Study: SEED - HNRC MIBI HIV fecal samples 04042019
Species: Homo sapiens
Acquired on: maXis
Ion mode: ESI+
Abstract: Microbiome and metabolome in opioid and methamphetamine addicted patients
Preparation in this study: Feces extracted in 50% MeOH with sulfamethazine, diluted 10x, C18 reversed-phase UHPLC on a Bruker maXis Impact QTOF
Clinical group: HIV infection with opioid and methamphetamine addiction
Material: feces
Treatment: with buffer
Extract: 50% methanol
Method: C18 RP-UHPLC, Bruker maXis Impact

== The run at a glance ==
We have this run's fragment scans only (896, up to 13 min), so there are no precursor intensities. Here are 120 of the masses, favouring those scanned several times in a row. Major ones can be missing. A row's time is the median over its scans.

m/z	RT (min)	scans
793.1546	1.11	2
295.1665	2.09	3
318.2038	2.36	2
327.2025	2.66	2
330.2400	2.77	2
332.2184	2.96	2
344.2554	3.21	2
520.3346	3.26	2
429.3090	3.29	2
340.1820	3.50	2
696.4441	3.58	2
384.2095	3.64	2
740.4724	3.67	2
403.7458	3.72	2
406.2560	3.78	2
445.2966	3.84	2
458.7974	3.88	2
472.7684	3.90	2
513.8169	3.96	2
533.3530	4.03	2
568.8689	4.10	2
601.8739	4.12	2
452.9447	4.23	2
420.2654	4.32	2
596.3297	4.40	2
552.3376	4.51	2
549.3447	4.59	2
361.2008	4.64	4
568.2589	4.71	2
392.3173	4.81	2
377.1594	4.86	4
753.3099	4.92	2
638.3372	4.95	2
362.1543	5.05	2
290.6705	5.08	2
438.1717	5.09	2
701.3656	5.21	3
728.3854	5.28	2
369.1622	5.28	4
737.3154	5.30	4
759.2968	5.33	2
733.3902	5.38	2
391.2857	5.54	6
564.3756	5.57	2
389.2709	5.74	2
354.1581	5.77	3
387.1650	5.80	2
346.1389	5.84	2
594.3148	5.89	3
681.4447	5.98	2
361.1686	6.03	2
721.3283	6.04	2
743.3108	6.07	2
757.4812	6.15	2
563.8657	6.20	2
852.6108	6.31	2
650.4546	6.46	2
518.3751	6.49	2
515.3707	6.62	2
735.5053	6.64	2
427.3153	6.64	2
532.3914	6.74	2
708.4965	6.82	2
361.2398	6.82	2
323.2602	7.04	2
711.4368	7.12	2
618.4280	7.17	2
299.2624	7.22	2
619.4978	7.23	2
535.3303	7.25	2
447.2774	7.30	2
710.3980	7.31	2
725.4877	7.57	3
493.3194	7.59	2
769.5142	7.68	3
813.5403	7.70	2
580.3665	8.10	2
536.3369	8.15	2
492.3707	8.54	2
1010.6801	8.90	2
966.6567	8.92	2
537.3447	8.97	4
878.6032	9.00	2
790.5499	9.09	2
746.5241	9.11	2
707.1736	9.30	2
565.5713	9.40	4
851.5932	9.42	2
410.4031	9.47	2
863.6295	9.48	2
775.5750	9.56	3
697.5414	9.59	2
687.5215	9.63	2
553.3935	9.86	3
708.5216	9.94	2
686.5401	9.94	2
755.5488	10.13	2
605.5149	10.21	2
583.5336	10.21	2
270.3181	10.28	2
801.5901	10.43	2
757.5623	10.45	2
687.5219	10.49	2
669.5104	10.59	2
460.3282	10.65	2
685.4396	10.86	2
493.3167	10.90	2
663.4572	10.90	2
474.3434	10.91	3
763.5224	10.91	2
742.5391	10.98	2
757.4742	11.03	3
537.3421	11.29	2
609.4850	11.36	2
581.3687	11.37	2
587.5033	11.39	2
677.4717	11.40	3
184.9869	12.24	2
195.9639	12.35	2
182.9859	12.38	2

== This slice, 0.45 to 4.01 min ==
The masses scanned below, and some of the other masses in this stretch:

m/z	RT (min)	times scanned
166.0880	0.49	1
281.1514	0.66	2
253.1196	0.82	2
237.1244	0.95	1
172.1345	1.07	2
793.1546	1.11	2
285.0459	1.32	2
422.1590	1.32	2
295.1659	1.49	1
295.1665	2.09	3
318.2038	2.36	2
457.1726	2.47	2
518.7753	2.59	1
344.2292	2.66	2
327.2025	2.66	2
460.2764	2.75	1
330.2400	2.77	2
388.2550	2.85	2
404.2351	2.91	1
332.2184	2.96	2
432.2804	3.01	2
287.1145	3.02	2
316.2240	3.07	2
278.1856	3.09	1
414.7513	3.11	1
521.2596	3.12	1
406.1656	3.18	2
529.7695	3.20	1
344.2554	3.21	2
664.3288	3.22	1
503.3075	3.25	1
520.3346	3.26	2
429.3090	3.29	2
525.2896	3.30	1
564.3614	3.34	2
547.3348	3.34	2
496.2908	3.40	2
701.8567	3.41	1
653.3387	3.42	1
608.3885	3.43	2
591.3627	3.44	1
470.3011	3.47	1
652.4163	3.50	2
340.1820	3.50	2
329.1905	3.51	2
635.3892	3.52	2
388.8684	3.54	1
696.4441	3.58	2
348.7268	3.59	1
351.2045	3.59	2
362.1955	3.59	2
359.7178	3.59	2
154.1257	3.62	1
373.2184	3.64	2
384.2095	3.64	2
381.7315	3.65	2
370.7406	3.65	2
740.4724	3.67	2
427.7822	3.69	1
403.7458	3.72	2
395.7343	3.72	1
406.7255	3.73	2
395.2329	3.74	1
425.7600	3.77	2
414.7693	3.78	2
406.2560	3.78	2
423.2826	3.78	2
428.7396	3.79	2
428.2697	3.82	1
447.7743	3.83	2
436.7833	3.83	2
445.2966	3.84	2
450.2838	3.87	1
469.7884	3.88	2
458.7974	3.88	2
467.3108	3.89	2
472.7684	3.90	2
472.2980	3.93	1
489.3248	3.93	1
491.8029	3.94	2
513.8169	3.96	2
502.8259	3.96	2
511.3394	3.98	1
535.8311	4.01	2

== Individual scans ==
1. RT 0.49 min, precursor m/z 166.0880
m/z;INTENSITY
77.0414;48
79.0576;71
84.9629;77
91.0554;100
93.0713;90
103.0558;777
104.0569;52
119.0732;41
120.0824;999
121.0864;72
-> [M+H]+ of Phenylalanine (C9H11NO2); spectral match. NC(Cc1ccccc1)C(=O)O.
Annotated peaks:
  91.0554: C7H7+ benzyl/tropylium
  93.0713: C7H9+ loss of C2H3NO2
  103.0558: C8H7+ loss of CH5NO2
  120.0824: C8H10N+ phenylalanine immonium

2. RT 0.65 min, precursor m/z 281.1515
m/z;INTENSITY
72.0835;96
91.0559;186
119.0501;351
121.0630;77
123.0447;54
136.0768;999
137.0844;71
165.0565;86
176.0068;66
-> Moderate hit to Tyrosyl-Valine, c1(O)ccc(CC(N)C(=O)NC(C(=O)O)C(C)C)cc1; C14H20N2O4 as [M+H]+. The formula is firmer than the structure.
Annotated peaks:
  91.0559: C7H7+
  119.0501: C8H7O+
  121.0630: C3H9N2O3+
  136.0768: C8H10NO+
  165.0565: C9H9O3+

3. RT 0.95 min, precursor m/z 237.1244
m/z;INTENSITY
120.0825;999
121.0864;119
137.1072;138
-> Ion C12H17N2O3+, likely [M+H]+ of C12H16N2O3; structure open.
Possible structures for C12H16N2O3 [M+H]+ (probability):
  Ala-phe, CC(N)C(=O)NC(Cc1ccccc1)C(=O)O (4%)
  Cc1cc(C)cc(NNC(=O)CCC(=O)O)c1 (in silico) (4%)
  Cc1cccc(NNC(=O)CCC(=O)O)c1C (in silico) (3%)
  none of these (89%)
Annotated peaks:
  120.0825: C8H10N+
  137.1072: C8H13N2+

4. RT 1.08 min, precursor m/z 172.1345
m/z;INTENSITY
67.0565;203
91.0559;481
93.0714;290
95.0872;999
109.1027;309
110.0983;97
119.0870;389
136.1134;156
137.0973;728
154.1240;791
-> Level 2: gabapentin | C9H17NO2 | [M+H]+ | NCC1(CC(=O)O)CCCCC1.
Annotated peaks:
  91.0559: C7H7+
  93.0714: C7H9+
  95.0872: C7H11+ loss of C2H7NO2
  109.1027: C8H13+ loss of CH5NO2
  110.0983: C7H12N+ loss of C2H6O2
  119.0870: C9H11+ loss of 2 H2O + NH3
  136.1134: C9H14N+ loss of 2 H2O
  137.0973: C9H13O+ loss of H2O + NH3
  154.1240: C9H16NO+ loss of H2O

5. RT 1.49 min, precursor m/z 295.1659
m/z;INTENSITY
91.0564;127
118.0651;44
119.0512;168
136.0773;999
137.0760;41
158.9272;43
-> [M+H]+ of C15H22N2O4: H-Tyr-Leu-OH, CC(C)CC(NC(=O)C(N)Cc1ccc(O)cc1)C(=O)O, or an isomer much like it.
Possible structures for C15H22N2O4 [M+H]+ (probability):
  H-Tyr-Leu-OH, CC(C)CC(NC(=O)C(N)Cc1ccc(O)cc1)C(=O)O (41%)
  H-Tyr-Ile-OH, CCC(C)C(NC(=O)C(N)Cc1ccc(O)cc1)C(=O)O (9%)
  none of these (50%)
Annotated peaks:
  91.0564: C7H7+
  118.0651: C8H8N+
  119.0512: C8H7O+
  136.0773: C8H10NO+

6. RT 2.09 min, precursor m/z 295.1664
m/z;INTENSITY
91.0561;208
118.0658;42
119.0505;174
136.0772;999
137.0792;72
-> [M+H]+ of C15H22N2O4: H-Tyr-Leu-OH, CC(C)CC(NC(=O)C(N)Cc1ccc(O)cc1)C(=O)O, or an isomer much like it.
Possible structures for C15H22N2O4 [M+H]+ (probability):
  H-Tyr-Leu-OH, CC(C)CC(NC(=O)C(N)Cc1ccc(O)cc1)C(=O)O (41%)
  H-Tyr-Ile-OH, CCC(C)C(NC(=O)C(N)Cc1ccc(O)cc1)C(=O)O (9%)
  none of these (50%)
Annotated peaks:
  91.0561: C7H7+
  118.0658: C8H8N+
  119.0505: C8H7O+
  136.0772: C8H10NO+

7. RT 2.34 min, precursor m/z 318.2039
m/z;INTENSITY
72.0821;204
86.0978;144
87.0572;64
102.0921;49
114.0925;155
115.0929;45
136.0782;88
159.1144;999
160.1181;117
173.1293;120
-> Ion C14H28N3O5+, likely [M+H]+ of C14H27N3O5; structure open. Class: Carboxylic acids and derivatives.
Possible structures for C14H27N3O5 [M+H]+ (probability):
  Ser-Val-Leu, CC(C)CC(NC(=O)C(NC(=O)C(N)CO)C(C)C)C(=O)O (14%)
  Ser-Val-Ile, CCC(C)C(NC(=O)C(NC(=O)C(N)CO)C(C)C)C(=O)O (7%)
  none of these (79%)
Annotated peaks:
  72.0821: C4H10N+
  86.0978: C5H12N+
  87.0572: C3H7N2O+
  102.0921: C5H12NO+
  114.0925: C6H12NO+
  136.0782: C8H10NO+
  159.1144: C7H15N2O2+
  173.1293: C8H17N2O2+

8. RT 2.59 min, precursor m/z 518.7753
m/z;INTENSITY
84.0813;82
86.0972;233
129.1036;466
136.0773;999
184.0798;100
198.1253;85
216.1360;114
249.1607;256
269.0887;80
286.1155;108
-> Fragments with one fitting formula: 86.0972 C5H12N+, 84.0813 C5H10N+.

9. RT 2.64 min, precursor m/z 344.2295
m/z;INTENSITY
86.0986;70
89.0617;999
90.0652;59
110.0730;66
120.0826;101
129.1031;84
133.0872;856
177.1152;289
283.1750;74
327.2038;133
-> Best structure, with high confidence: heptaethylene glycol, OCCOCCOCCOCCOCCOCCOCCO (C14H30O8, [M+NH4]+).
Possible structures for C14H30O8 [M+NH4]+ (probability):
  heptaethylene glycol, OCCOCCOCCOCCOCCOCCOCCO (93%)
  none of these (7%)
Annotated peaks:
  89.0617: C4H9O2+
  133.0872: C6H13O3+
  177.1152: C8H17O4+
  283.1750: C12H27O7+ loss of C2H7NO
  327.2038: C14H31O8+ loss of NH3

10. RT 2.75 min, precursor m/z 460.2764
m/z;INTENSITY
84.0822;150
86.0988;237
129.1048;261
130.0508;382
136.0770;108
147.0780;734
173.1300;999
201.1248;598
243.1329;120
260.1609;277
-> Ion C20H38N5O7+, likely [M+H]+ of C20H37N5O7; structure open.
Annotated peaks:
  84.0822: C5H10N+
  86.0988: C5H12N+
  129.1048: C6H13N2O+
  130.0508: C5H8NO3+
  136.0770: C8H10NO+
  147.0780: C5H11N2O3+
  173.1300: C8H17N2O2+
  201.1248: C9H17N2O3+
  243.1329: C6H19N4O6+
  260.1609: C11H22N3O4+

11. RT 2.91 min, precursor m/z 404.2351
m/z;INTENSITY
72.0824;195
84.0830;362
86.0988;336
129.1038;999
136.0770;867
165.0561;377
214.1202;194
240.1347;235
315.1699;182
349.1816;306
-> Fragments with one fitting formula: 86.0988 C5H12N+, 84.0830 C5H10N+, 72.0824 C4H10N+.

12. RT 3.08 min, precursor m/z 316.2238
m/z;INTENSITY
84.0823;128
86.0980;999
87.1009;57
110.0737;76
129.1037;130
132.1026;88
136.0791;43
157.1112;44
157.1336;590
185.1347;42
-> Ion C15H30N3O4+, likely [M+H]+ of C15H29N3O4; structure open.
Possible structures for C15H29N3O4 [M+H]+ (probability):
  Ala-Ile-Ile, CCC(C)C(NC(=O)C(NC(=O)C(C)N)C(C)CC)C(=O)O (8%)
  Ala-Ile-Leu, CCC(C)C(NC(=O)C(C)N)C(=O)NC(CC(C)C)C(=O)O (6%)
  Ala-Leu-Ile, CCC(C)C(NC(=O)C(CC(C)C)NC(=O)C(C)N)C(=O)O (5%)
  Ala-Leu-Leu, CC(C)CC(NC(=O)C(CC(C)C)NC(=O)C(C)N)C(=O)O (3%)
  none of these (78%)
Annotated peaks:
  84.0823: C5H10N+
  86.0980: C5H12N+
  129.1037: C6H13N2O+
  132.1026: C6H14NO2+
  157.1336: C8H17N2O+
  185.1347: C14H17+

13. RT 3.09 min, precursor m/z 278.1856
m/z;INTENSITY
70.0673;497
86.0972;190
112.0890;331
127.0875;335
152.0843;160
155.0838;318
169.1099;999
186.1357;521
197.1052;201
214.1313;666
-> Fragments with one fitting formula: 86.0972 C5H12N+, 70.0673 C4H8N+.

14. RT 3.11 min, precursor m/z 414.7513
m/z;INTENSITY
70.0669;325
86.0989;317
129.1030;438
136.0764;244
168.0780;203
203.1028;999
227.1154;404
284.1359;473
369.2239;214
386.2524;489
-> Fragments with one fitting formula: 70.0669 C4H8N+.

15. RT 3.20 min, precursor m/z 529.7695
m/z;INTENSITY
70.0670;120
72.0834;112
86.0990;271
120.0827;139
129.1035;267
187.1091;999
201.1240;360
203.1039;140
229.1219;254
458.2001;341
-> Fragments with one fitting formula: 70.0670 C4H8N+.

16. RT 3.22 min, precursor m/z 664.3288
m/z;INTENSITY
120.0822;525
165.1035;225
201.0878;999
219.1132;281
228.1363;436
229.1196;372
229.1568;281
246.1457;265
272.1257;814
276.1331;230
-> Fragments with one fitting formula: 120.0822 C8H10N+.

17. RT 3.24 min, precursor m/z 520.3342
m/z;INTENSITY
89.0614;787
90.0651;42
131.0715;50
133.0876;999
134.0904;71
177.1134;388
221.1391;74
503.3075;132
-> [M+NH4]+ of undecaethylene glycol (C22H46O12); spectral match. OCCOCCOCCOCCOCCOCCOCCOCCOCCOCCOCCO.
Annotated peaks:
  89.0614: C4H9O2+
  131.0715: C6H11O3+
  133.0876: C6H13O3+
  177.1134: C8H17O4+
  221.1391: C10H21O5+
  503.3075: C22H47O12+ loss of NH3

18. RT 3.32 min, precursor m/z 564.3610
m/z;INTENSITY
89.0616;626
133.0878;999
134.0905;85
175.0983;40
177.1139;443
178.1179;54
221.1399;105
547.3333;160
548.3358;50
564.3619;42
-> [M+NH4]+ of C24H50O13. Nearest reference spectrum dodecaethylene glycol, OCCOCCOCCOCCOCCOCCOCCOCCOCCOCCOCCOCCO; the fit is partial, so an isomer is as likely.
Annotated peaks:
  89.0616: C4H9O2+
  133.0878: C6H13O3+
  175.0983: C8H15O4+
  177.1139: C8H17O4+
  221.1399: C10H21O5+
  547.3333: C24H51O13+ loss of NH3
  564.3619: precursor

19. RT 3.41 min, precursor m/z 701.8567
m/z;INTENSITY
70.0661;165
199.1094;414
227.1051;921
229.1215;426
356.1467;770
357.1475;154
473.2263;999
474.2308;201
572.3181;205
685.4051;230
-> Fragments with one fitting formula: 70.0661 C4H8N+.

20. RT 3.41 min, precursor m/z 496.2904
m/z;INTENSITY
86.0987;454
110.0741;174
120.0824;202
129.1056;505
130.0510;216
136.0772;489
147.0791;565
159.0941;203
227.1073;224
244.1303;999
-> Fragments with one fitting formula: 120.0824 C8H10N+, 86.0987 C5H12N+.

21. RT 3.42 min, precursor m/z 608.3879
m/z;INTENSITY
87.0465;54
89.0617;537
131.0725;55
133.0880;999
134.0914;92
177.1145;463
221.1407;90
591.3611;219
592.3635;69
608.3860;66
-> C26H54O14, [M+NH4]+: HO-PEG13-OH or an isomer (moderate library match). O(CCO)CCOCCOCCOCCOCCOCCOCCOCCOCCOCCOCCOCCO.
Annotated peaks:
  87.0465: C4H7O2+
  89.0617: C4H9O2+
  133.0880: C6H13O3+
  177.1145: C8H17O4+
  221.1407: C10H21O5+
  608.3860: precursor

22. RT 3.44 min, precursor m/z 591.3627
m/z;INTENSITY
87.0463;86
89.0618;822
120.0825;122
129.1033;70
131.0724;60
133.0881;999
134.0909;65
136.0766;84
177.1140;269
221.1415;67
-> Elutes with scan 21, and together they fit one molecule, C26H54O14, as [M+NH4]+ there and [M+H]+ here. Formula C26H54O14, ion [M+H]+. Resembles HO-PEG13-OH (OCCOCCOCCOCCOCCOCCOCCOCCOCCOCCOCCOCCOCCO) but not peak for peak; possibly an isomer.
Annotated peaks:
  87.0463: C4H7O2+
  89.0618: C4H9O2+
  131.0724: C6H11O3+
  133.0881: C6H13O3+
  177.1140: C8H17O4+
  221.1415: C10H21O5+

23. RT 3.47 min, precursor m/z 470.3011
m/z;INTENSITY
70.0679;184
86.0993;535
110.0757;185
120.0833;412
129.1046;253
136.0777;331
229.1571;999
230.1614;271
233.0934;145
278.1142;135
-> Ion formula probably C22H40N5O6+. This spectrum alone may not be enough to confirm it.
Annotated peaks:
  120.0833: C8H10N+
  129.1046: C6H13N2O+
  136.0777: C8H10NO+
  229.1571: C11H21N2O3+
  233.0934: C12H13N2O3+
  278.1142: C8H16N5O6+

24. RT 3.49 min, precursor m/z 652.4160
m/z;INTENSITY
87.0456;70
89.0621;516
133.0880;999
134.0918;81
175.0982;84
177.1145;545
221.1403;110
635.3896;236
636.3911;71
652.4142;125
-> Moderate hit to HO-PEG14-OH, OCCOCCOCCOCCOCCOCCOCCOCCOCCOCCOCCOCCOCCOCCO; C28H58O15 as [M+NH4]+. The formula is firmer than the structure.
Annotated peaks:
  87.0456: C4H7O2+
  89.0621: C4H9O2+
  133.0880: C6H13O3+
  175.0982: C8H15O4+
  177.1145: C8H17O4+
  221.1403: C10H21O5+
  635.3896: C28H59O15+ loss of NH3
  652.4142: precursor

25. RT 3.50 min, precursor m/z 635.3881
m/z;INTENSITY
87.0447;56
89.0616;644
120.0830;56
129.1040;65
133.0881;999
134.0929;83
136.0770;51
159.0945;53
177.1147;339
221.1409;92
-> Comes out with scan 24, and the two masses fit one molecule, C28H58O15, as [M+NH4]+ there and [M+H]+ here. Likely HO-PEG14-OH, OCCOCCOCCOCCOCCOCCOCCOCCOCCOCCOCCOCCOCCOCCO (C28H58O15, [M+H]+).
Possible structures for C28H58O15 [M+H]+ (probability):
  HO-PEG14-OH, OCCOCCOCCOCCOCCOCCOCCOCCOCCOCCOCCOCCOCCOCCO (78%)
  none of these (22%)
Annotated peaks:
  87.0447: C4H7O2+
  89.0616: C4H9O2+
  133.0881: C6H13O3+
  177.1147: C8H17O4+
  221.1409: C10H21O5+

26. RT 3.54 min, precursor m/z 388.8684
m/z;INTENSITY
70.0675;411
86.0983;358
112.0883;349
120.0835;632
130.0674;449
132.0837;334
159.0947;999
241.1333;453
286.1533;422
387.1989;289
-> Fragments with one fitting formula: 86.0983 C5H12N+.

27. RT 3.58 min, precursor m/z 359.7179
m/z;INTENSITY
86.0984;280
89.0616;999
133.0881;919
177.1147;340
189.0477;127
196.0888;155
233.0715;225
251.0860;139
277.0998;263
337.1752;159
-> Fragments with one fitting formula: 89.0616 C4H9O2+, 86.0984 C5H12N+.

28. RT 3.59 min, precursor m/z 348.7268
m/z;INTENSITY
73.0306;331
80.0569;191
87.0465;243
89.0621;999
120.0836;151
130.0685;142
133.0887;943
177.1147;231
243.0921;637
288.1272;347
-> Fragments with one fitting formula: 89.0621 C4H9O2+, 87.0465 C4H7O2+, 73.0306 C3H5O2+.

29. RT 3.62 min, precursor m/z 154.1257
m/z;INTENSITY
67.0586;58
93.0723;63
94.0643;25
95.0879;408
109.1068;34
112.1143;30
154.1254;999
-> Fragments with one fitting formula: 112.1143 C7H14N+, 95.0879 C7H11+, 93.0723 C7H9+.

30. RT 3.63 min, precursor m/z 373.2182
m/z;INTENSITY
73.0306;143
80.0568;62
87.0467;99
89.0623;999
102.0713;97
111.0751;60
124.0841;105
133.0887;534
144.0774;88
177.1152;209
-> Likely magnesium adduct ion: MgC17H35NO4S+.

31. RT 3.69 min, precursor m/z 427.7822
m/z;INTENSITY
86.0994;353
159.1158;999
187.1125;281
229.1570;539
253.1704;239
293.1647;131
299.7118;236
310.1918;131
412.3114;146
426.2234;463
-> Not annotated.

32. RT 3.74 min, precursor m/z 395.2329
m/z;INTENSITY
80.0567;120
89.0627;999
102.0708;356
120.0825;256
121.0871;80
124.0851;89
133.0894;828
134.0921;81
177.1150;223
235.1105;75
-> Fragments with one fitting formula: 120.0825 C8H10N+.

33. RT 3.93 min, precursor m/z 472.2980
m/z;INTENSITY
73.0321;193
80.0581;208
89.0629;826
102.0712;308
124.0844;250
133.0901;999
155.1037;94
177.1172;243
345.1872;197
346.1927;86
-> Ion formula probably C25H38N5O4+. Another ion of the same compound would help confirm this.

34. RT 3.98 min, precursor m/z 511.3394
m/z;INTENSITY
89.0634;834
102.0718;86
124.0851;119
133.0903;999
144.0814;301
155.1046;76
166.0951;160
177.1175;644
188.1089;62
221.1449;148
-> Ion formula probably C34H43N2O2+. Another ion of the same compound would help confirm this.
Annotated peaks:
  144.0814: C10H10N+
  188.1089: C12H14NO+

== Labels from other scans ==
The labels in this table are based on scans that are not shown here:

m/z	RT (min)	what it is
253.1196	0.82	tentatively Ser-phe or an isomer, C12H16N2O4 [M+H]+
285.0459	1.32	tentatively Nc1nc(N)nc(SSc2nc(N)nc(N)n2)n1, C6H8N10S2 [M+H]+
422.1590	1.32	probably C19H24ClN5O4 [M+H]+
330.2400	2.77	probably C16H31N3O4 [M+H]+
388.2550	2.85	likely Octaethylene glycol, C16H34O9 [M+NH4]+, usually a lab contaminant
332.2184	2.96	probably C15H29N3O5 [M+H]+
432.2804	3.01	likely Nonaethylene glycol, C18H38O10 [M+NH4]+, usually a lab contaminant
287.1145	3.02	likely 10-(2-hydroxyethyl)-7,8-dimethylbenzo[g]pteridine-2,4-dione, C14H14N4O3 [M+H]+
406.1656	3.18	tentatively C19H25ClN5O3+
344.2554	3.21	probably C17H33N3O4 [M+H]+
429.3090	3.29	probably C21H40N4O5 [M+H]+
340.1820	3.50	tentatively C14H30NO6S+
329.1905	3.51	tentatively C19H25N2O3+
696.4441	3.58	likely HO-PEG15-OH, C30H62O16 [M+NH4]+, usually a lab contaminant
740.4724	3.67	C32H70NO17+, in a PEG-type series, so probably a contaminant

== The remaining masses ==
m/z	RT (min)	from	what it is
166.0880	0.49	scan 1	putatively Phenylalanine, C9H11NO2 [M+H]+
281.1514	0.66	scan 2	tentatively Tyrosyl-Valine or an isomer, C14H20N2O4 [M+H]+
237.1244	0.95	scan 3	probably C12H16N2O3 [M+H]+
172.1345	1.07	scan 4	putatively gabapentin, C9H17NO2 [M+H]+
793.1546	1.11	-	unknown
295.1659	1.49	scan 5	H-Tyr-Leu-OH or an isomer, C15H22N2O4 [M+H]+
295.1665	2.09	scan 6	H-Tyr-Leu-OH or an isomer, C15H22N2O4 [M+H]+
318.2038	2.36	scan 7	probably C14H27N3O5 [M+H]+
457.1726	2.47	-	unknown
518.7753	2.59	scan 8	unknown
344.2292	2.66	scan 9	heptaethylene glycol, C14H30O8 [M+NH4]+, usually a lab contaminant
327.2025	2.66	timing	probably [M+H]+ of the molecule that gives 344.2292 (heptaethylene glycol), usually a lab contaminant
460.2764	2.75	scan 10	probably C20H37N5O7 [M+H]+
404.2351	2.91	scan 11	unknown
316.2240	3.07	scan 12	probably C15H29N3O4 [M+H]+
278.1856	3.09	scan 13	unknown
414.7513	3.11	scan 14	unknown
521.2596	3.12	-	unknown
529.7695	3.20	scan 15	unknown
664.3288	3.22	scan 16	unknown
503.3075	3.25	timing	probably [M+H]+ of the molecule that gives 520.3346 (putatively undecaethylene glycol), usually a lab contaminant
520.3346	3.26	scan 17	putatively undecaethylene glycol, C22H46O12 [M+NH4]+, usually a lab contaminant
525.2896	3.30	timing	probably [M+Na]+ of the molecule that gives 520.3346 (putatively undecaethylene glycol), usually a lab contaminant
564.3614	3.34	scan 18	tentatively dodecaethylene glycol or an isomer, C24H50O13 [M+NH4]+, usually a lab contaminant
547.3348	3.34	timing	probably [M+H]+ of the molecule that gives 564.3614 (tentatively dodecaethylene glycol or an isomer), usually a lab contaminant
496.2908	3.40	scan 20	unknown
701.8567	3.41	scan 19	unknown
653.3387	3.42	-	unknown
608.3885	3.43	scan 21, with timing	probably [M+NH4]+ of the molecule that gives 591.3627 (tentatively HO-PEG13-OH or an isomer), usually a lab contaminant
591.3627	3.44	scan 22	tentatively HO-PEG13-OH or an isomer, C26H54O14 [M+H]+, usually a lab contaminant
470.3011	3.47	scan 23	tentatively C22H40N5O6+
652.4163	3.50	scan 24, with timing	probably [M+NH4]+ of the molecule that gives 635.3892 (likely HO-PEG14-OH), usually a lab contaminant
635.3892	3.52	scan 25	likely HO-PEG14-OH, C28H58O15 [M+H]+, usually a lab contaminant
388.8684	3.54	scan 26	unknown
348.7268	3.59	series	probably a PEG-type polymer or detergent, in a series with steps of C2H4O
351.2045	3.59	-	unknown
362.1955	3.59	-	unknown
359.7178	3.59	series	probably a PEG-type polymer or detergent, in a series with steps of C2H4O
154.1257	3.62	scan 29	unknown
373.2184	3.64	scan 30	probably a magnesium adduct ion
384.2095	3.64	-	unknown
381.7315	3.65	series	probably a PEG-type polymer or detergent, in a series with steps of C2H4O
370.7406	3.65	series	probably a PEG-type polymer or detergent, in a series with steps of C2H4O
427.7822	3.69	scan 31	unknown
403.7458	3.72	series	probably a PEG-type polymer or detergent, in a series with steps of C2H4O
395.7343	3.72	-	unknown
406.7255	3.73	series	probably a PEG-type polymer or detergent, in a series with steps of C2H4O
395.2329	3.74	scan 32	unknown
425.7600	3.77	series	probably a PEG-type polymer or detergent, in a series with steps of C2H4O
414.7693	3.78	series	probably a PEG-type polymer or detergent, in a series with steps of C2H4O
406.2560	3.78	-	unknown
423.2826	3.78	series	probably a PEG-type polymer or detergent, in a series with steps of C2H4O
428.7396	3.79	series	probably a PEG-type polymer or detergent, in a series with steps of C2H4O
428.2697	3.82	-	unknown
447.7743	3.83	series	probably a PEG-type polymer or detergent, in a series with steps of C2H4O
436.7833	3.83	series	probably a PEG-type polymer or detergent, in a series with steps of C2H4O
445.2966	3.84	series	probably a PEG-type polymer or detergent, in a series with steps of C2H4O
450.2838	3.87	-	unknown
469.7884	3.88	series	probably a PEG-type polymer or detergent, in a series with steps of C2H4O
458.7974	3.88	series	probably a PEG-type polymer or detergent, in a series with steps of C2H4O
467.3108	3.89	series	probably a PEG-type polymer or detergent, in a series with steps of C2H4O
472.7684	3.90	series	probably a PEG-type polymer or detergent, in a series with steps of C2H4O
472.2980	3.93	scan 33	tentatively C25H38N5O4+
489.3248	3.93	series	probably a PEG-type polymer or detergent, in a series with steps of C2H4O
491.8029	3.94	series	probably a PEG-type polymer or detergent, in a series with steps of C2H4O
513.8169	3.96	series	probably a PEG-type polymer or detergent, in a series with steps of C2H4O
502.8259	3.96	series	probably a PEG-type polymer or detergent, in a series with steps of C2H4O
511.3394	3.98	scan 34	tentatively C34H43N2O2+
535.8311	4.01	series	probably a PEG-type polymer or detergent, in a series with steps of C2H4O

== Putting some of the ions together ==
- At 2.66 min, 2 masses probably come from one molecule, heptaethylene glycol (C14H30O8), usually a lab contaminant: 344.2292 [M+NH4]+ and 327.2025 [M+H]+.
- At 3.26 min, 3 masses probably come from one molecule, putatively undecaethylene glycol (C22H46O12), usually a lab contaminant: 520.3346 [M+NH4]+, 503.3075 [M+H]+ and 525.2896 [M+Na]+.
- At 3.34 min, 2 masses probably come from one molecule, tentatively dodecaethylene glycol or an isomer (C24H50O13), usually a lab contaminant: 564.3614 [M+NH4]+ and 547.3348 [M+H]+.
- At 3.44 min, 2 masses probably come from one molecule, tentatively HO-PEG13-OH or an isomer (C26H54O14), usually a lab contaminant: 591.3627 [M+H]+ and 608.3885 [M+NH4]+.
- At 3.52 min, 2 masses probably come from one molecule, likely HO-PEG14-OH (C28H58O15), usually a lab contaminant: 635.3892 [M+H]+ and 652.4163 [M+NH4]+.